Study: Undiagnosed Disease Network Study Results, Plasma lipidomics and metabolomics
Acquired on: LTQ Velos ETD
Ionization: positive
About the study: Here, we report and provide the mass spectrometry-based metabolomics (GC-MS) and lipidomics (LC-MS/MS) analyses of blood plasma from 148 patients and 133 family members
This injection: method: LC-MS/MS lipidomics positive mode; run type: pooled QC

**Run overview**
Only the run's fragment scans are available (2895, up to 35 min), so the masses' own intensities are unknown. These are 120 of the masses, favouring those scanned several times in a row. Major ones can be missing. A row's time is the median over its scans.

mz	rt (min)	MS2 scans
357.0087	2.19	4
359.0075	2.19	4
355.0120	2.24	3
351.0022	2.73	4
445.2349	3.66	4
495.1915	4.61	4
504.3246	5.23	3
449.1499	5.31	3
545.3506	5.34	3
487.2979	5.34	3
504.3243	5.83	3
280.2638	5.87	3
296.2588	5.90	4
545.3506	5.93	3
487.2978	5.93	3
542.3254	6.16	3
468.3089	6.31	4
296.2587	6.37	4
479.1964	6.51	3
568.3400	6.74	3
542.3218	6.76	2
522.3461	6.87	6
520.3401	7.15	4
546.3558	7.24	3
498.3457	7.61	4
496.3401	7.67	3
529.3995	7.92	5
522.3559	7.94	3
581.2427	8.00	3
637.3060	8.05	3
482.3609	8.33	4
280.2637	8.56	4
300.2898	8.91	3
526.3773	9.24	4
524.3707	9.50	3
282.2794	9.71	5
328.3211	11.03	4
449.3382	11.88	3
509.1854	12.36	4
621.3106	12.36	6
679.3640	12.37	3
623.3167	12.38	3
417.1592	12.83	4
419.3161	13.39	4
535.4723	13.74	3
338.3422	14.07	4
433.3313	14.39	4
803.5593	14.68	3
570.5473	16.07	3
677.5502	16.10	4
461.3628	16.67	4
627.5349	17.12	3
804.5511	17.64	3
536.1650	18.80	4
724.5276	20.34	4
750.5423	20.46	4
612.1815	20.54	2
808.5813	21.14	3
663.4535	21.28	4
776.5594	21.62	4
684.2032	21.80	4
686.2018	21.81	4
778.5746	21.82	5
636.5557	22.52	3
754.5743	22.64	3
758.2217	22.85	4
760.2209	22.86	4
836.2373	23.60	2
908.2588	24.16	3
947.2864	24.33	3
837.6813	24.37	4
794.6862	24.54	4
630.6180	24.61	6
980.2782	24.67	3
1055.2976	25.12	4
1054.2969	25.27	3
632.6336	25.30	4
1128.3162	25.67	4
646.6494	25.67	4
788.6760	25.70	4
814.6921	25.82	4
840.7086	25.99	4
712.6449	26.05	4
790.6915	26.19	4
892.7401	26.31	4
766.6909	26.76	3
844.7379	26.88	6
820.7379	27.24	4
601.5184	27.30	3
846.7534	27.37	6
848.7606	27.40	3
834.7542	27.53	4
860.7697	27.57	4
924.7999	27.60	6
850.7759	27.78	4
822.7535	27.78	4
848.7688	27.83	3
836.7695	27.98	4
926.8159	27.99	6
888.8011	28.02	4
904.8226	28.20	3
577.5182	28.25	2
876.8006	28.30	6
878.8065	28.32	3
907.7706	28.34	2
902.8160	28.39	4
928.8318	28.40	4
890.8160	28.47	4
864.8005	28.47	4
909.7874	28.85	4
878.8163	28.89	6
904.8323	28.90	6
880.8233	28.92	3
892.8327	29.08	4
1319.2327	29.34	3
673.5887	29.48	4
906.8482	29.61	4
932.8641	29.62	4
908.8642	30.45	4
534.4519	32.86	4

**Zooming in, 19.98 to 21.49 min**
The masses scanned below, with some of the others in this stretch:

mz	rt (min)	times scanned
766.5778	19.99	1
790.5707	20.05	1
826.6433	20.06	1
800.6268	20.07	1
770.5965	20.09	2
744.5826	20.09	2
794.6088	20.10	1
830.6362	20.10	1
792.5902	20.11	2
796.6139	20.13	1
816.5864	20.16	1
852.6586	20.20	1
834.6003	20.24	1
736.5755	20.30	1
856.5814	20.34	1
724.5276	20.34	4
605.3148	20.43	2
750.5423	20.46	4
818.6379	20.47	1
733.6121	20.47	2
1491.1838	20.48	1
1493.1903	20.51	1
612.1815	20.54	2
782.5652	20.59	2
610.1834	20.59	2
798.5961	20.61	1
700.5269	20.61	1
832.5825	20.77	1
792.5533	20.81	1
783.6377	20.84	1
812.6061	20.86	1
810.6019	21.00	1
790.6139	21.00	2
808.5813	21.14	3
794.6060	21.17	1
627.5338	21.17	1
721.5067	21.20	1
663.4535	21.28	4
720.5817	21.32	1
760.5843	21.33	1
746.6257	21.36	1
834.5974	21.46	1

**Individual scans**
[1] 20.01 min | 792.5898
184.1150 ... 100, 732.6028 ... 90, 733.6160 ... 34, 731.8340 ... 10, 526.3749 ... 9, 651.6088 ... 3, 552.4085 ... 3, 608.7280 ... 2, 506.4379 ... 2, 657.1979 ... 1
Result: Ion formula probably C46H83NO7P+.

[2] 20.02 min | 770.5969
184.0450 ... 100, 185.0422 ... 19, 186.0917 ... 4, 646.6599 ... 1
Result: Ion formula probably C44H83NO7P+. What was isolated is the M+2 isotope of that ion.

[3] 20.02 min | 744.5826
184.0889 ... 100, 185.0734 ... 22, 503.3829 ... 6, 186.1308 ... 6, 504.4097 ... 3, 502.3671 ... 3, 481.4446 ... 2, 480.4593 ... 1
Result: Tentatively the lipid PC O-34:3 (C42H80NO7P, [M+H]+). What was isolated is the M+2 isotope of that ion. Confidence 0.52.

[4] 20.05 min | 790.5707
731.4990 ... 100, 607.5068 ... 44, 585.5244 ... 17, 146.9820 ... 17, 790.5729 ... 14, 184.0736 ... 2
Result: Ion C44H82NNaO7P+, likely [M+Na]+ of C44H82NO7P; structure open. Confidence 0.77.
Peak assignments: 790.5729 C44H82NNaO7P+ precursor | 731.4990 C41H73NaO7P+ (loss of C3H9N) | 146.9820 C2H5NaO4P+

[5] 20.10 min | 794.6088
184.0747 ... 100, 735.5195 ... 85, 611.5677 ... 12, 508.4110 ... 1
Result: Ion formula probably C46H85NO7P+. Another ion of the same compound would help confirm this.

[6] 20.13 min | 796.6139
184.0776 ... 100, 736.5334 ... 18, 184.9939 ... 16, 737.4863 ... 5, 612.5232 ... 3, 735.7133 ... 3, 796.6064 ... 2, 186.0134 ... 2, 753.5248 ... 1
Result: Ion formula probably C46H85NO7P+. What was isolated is the M+2 isotope of that ion.

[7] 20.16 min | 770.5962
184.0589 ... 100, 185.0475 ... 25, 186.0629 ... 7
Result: Ion formula probably C47H80NO7+. This scan alone may not settle the call.

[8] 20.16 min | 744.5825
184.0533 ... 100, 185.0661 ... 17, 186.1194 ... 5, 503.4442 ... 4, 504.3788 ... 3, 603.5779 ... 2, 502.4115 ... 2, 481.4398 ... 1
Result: Ion formula probably C42H81NO7P+. What was isolated is the M+2 isotope of that ion.

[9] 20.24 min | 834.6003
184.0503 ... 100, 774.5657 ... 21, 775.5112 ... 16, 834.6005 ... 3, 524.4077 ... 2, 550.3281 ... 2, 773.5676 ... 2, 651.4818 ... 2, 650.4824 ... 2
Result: Ion formula probably C48H85NO8P+. Confidence 0.53.

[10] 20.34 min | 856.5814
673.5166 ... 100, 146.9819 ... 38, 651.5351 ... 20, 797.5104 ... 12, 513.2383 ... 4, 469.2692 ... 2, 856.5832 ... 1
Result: Tentatively the lipid PC 40:6 (C48H84NO8P, [M+Na]+). Confidence 0.61.
Peak assignments: 856.5832 C48H84NNaO8P+ precursor | 797.5104 C45H75NaO8P+ (loss of C3H9N) | 513.2383 C27H39NaO6P+ | 146.9819 C2H5NaO4P+

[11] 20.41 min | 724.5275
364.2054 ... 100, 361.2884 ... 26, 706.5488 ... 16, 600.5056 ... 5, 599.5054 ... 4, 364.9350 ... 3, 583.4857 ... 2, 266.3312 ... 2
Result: Ion formula probably C41H75NO7P+.

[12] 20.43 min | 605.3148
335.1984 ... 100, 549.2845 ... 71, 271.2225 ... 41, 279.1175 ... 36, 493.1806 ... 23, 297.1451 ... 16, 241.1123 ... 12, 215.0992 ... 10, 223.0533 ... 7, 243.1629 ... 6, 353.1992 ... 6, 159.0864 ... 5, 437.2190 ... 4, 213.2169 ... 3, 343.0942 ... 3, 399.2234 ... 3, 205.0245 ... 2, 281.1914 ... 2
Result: The ion is C33H51O6P2+. This scan alone may not settle the call.

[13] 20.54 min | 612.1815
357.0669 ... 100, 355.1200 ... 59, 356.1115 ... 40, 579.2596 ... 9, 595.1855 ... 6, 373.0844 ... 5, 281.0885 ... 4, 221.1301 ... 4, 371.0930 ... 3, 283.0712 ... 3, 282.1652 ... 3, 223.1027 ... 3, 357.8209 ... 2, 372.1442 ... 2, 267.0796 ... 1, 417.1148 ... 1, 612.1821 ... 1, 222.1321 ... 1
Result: Reads as siloxane background ion. This scan alone may not settle the call. Confidence 0.93.

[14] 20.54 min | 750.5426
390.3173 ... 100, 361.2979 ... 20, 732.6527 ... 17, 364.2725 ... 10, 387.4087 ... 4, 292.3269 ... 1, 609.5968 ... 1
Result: Ion C43H77NO7P+, likely [M+H-H2O]+ of C43H78NO8P; structure open. Confidence 0.81.
Peak assignments: 390.3173 C28H40N+ | 361.2979 C23H39NO2+•

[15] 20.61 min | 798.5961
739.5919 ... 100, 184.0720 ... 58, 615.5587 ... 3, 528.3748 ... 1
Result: Ion formula probably C45H85NO8P+. This scan alone may not settle the call.

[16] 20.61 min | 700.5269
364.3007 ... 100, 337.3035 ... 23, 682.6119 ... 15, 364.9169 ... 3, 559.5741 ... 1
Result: Ion formula probably C39H75NO7P+. Confidence 0.88.
Peak assignments: 364.3007 C26H38N+

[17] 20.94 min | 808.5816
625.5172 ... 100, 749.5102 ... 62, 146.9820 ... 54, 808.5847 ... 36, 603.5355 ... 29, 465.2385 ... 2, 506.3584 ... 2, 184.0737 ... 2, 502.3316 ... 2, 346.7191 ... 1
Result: Ion formula probably C44H84NNaO8P+. Confidence 0.64. Likely class: Glycerophospholipids.
Peak assignments: 808.5847 C44H84NNaO8P+ precursor | 749.5102 C41H75NaO8P+ (loss of C3H9N) | 146.9820 C2H5NaO4P+

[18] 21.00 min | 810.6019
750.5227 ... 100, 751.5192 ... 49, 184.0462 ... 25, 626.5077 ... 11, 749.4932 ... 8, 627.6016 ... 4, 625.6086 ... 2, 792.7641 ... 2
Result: Ion formula probably C46H85NO8P+. This scan alone may not settle the call. Confidence 0.76.
Peak assignments: 750.5227 C43H75O8P+• | 626.5077 C44H66O2+•

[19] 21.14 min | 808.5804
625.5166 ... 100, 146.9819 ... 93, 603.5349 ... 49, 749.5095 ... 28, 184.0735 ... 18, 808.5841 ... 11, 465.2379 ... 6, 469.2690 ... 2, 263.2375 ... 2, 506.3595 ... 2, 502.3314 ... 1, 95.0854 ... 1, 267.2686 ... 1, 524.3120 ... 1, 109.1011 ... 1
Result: Ion C44H84NNaO8P+, likely [M+Na]+ of C44H84NO8P; structure open. Confidence 0.70. Likely class: Glycerophospholipids.
Peak assignments: 808.5841 C44H84NNaO8P+ precursor | 749.5095 C41H75NaO8P+ (loss of C3H9N) | 465.2379 C23H39NaO6P+ | 146.9819 C2H5NaO4P+

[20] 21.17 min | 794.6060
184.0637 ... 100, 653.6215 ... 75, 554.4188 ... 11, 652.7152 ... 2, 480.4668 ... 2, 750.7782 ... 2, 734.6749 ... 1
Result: Ion formula probably C46H85NO7P+. This scan alone may not settle the call.

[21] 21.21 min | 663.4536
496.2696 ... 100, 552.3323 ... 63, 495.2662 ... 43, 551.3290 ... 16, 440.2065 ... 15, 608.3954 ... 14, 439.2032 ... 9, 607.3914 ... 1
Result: [M+H]+ of C42H63O4P, probably Tris(2,4-di-tert-butylphenyl)phosphate, CC(C)(C)c1ccc(OP(=O)(Oc2ccc(C(C)(C)C)cc2C(C)(C)C)Oc2ccc(C(C)(C)C)cc2C(C)(C)C)c(C(C)(C)C)c1.

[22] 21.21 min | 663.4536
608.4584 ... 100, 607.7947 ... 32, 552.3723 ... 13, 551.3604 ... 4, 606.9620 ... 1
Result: The ion is C42H64O4P+. This scan alone may not settle the call. Much of the strong signal is not assigned to this ion.

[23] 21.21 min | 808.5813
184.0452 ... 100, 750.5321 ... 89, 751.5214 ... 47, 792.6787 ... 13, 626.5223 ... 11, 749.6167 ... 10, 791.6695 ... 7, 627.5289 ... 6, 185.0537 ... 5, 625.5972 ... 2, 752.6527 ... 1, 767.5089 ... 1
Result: Ion formula probably C44H84NNaO8P+. This scan alone may not settle the call.

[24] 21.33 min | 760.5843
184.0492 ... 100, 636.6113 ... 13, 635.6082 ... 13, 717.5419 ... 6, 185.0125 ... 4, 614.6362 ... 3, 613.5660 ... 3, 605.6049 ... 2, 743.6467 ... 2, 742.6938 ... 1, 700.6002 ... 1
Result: Ion formula probably C42H83NO8P+. Confidence 0.53.
Peak assignments: 717.5419 C40H78O8P+ (loss of C2H5N)

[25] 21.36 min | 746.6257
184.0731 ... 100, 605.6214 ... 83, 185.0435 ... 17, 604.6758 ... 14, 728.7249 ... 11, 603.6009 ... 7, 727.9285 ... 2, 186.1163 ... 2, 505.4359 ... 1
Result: Ion formula probably C42H86N2O6P+. What was isolated is the M+1 isotope of that ion. Confidence 0.62.

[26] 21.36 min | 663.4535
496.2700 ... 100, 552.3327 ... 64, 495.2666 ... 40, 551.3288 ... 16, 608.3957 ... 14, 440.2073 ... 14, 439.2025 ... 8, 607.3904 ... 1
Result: [M+H]+ of C42H63O4P, probably Tris(2,4-di-tert-butylphenyl)phosphate, CC(C)(C)c1ccc(OP(=O)(Oc2ccc(C(C)(C)C)cc2C(C)(C)C)Oc2ccc(C(C)(C)C)cc2C(C)(C)C)c(C(C)(C)C)c1.

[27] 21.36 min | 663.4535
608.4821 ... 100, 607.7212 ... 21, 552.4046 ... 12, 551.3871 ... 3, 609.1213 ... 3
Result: The ion is C42H64O4P+. This scan alone may not settle the call.

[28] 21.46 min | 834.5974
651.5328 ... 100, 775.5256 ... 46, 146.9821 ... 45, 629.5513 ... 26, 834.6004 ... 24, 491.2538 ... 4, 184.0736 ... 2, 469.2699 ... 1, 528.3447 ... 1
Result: Ion formula probably C46H86NNaO8P+. Confidence 0.59.
Peak assignments: 834.6004 C46H86NNaO8P+ precursor | 775.5256 C43H77NaO8P+ (loss of C3H9N) | 146.9821 C2H5NaO4P+

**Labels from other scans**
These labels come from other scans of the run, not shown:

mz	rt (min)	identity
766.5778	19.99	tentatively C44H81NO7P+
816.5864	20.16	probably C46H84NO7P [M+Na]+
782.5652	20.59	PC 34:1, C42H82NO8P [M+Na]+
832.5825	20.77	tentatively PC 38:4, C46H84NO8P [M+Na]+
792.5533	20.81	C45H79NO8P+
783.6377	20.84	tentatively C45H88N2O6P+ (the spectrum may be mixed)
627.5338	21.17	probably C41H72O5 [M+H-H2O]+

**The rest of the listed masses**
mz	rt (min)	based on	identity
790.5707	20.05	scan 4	probably C44H82NO7P [M+Na]+
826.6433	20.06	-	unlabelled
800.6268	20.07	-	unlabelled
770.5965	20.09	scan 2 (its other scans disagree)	perhaps an isotope peak of C44H83NO7P+
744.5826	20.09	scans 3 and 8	perhaps an isotope peak of C42H81NO7P+
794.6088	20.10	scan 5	tentatively C46H85NO7P+
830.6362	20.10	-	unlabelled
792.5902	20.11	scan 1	tentatively C46H83NO7P+
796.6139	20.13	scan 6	perhaps an isotope peak of C46H85NO7P+
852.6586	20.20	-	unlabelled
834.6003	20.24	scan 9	tentatively C48H85NO8P+
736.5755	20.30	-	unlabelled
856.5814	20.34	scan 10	tentatively PC 40:6, C48H84NO8P [M+Na]+
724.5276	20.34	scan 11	tentatively C41H75NO7P+
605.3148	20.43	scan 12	probably C33H51O6P2+
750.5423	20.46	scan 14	probably C43H78NO8P [M+H-H2O]+
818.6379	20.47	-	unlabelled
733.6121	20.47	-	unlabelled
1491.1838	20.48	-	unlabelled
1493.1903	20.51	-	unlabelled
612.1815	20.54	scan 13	probably a siloxane background ion
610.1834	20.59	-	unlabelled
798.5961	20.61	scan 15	tentatively C45H85NO8P+
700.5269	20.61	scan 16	tentatively C39H75NO7P+
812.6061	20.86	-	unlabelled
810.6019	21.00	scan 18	tentatively C46H85NO8P+
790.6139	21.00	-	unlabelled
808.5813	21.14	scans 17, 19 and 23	probably C44H84NO8P [M+Na]+
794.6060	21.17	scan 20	tentatively C46H85NO7P+
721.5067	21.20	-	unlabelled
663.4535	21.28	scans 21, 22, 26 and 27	likely Tris(2,4-di-tert-butylphenyl)phosphate, C42H63O4P [M+H]+, usually a lab contaminant
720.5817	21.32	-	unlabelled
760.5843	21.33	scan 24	tentatively C42H83NO8P+
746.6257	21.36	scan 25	perhaps an isotope peak of C42H86N2O6P+
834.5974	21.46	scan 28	tentatively C46H86NNaO8P+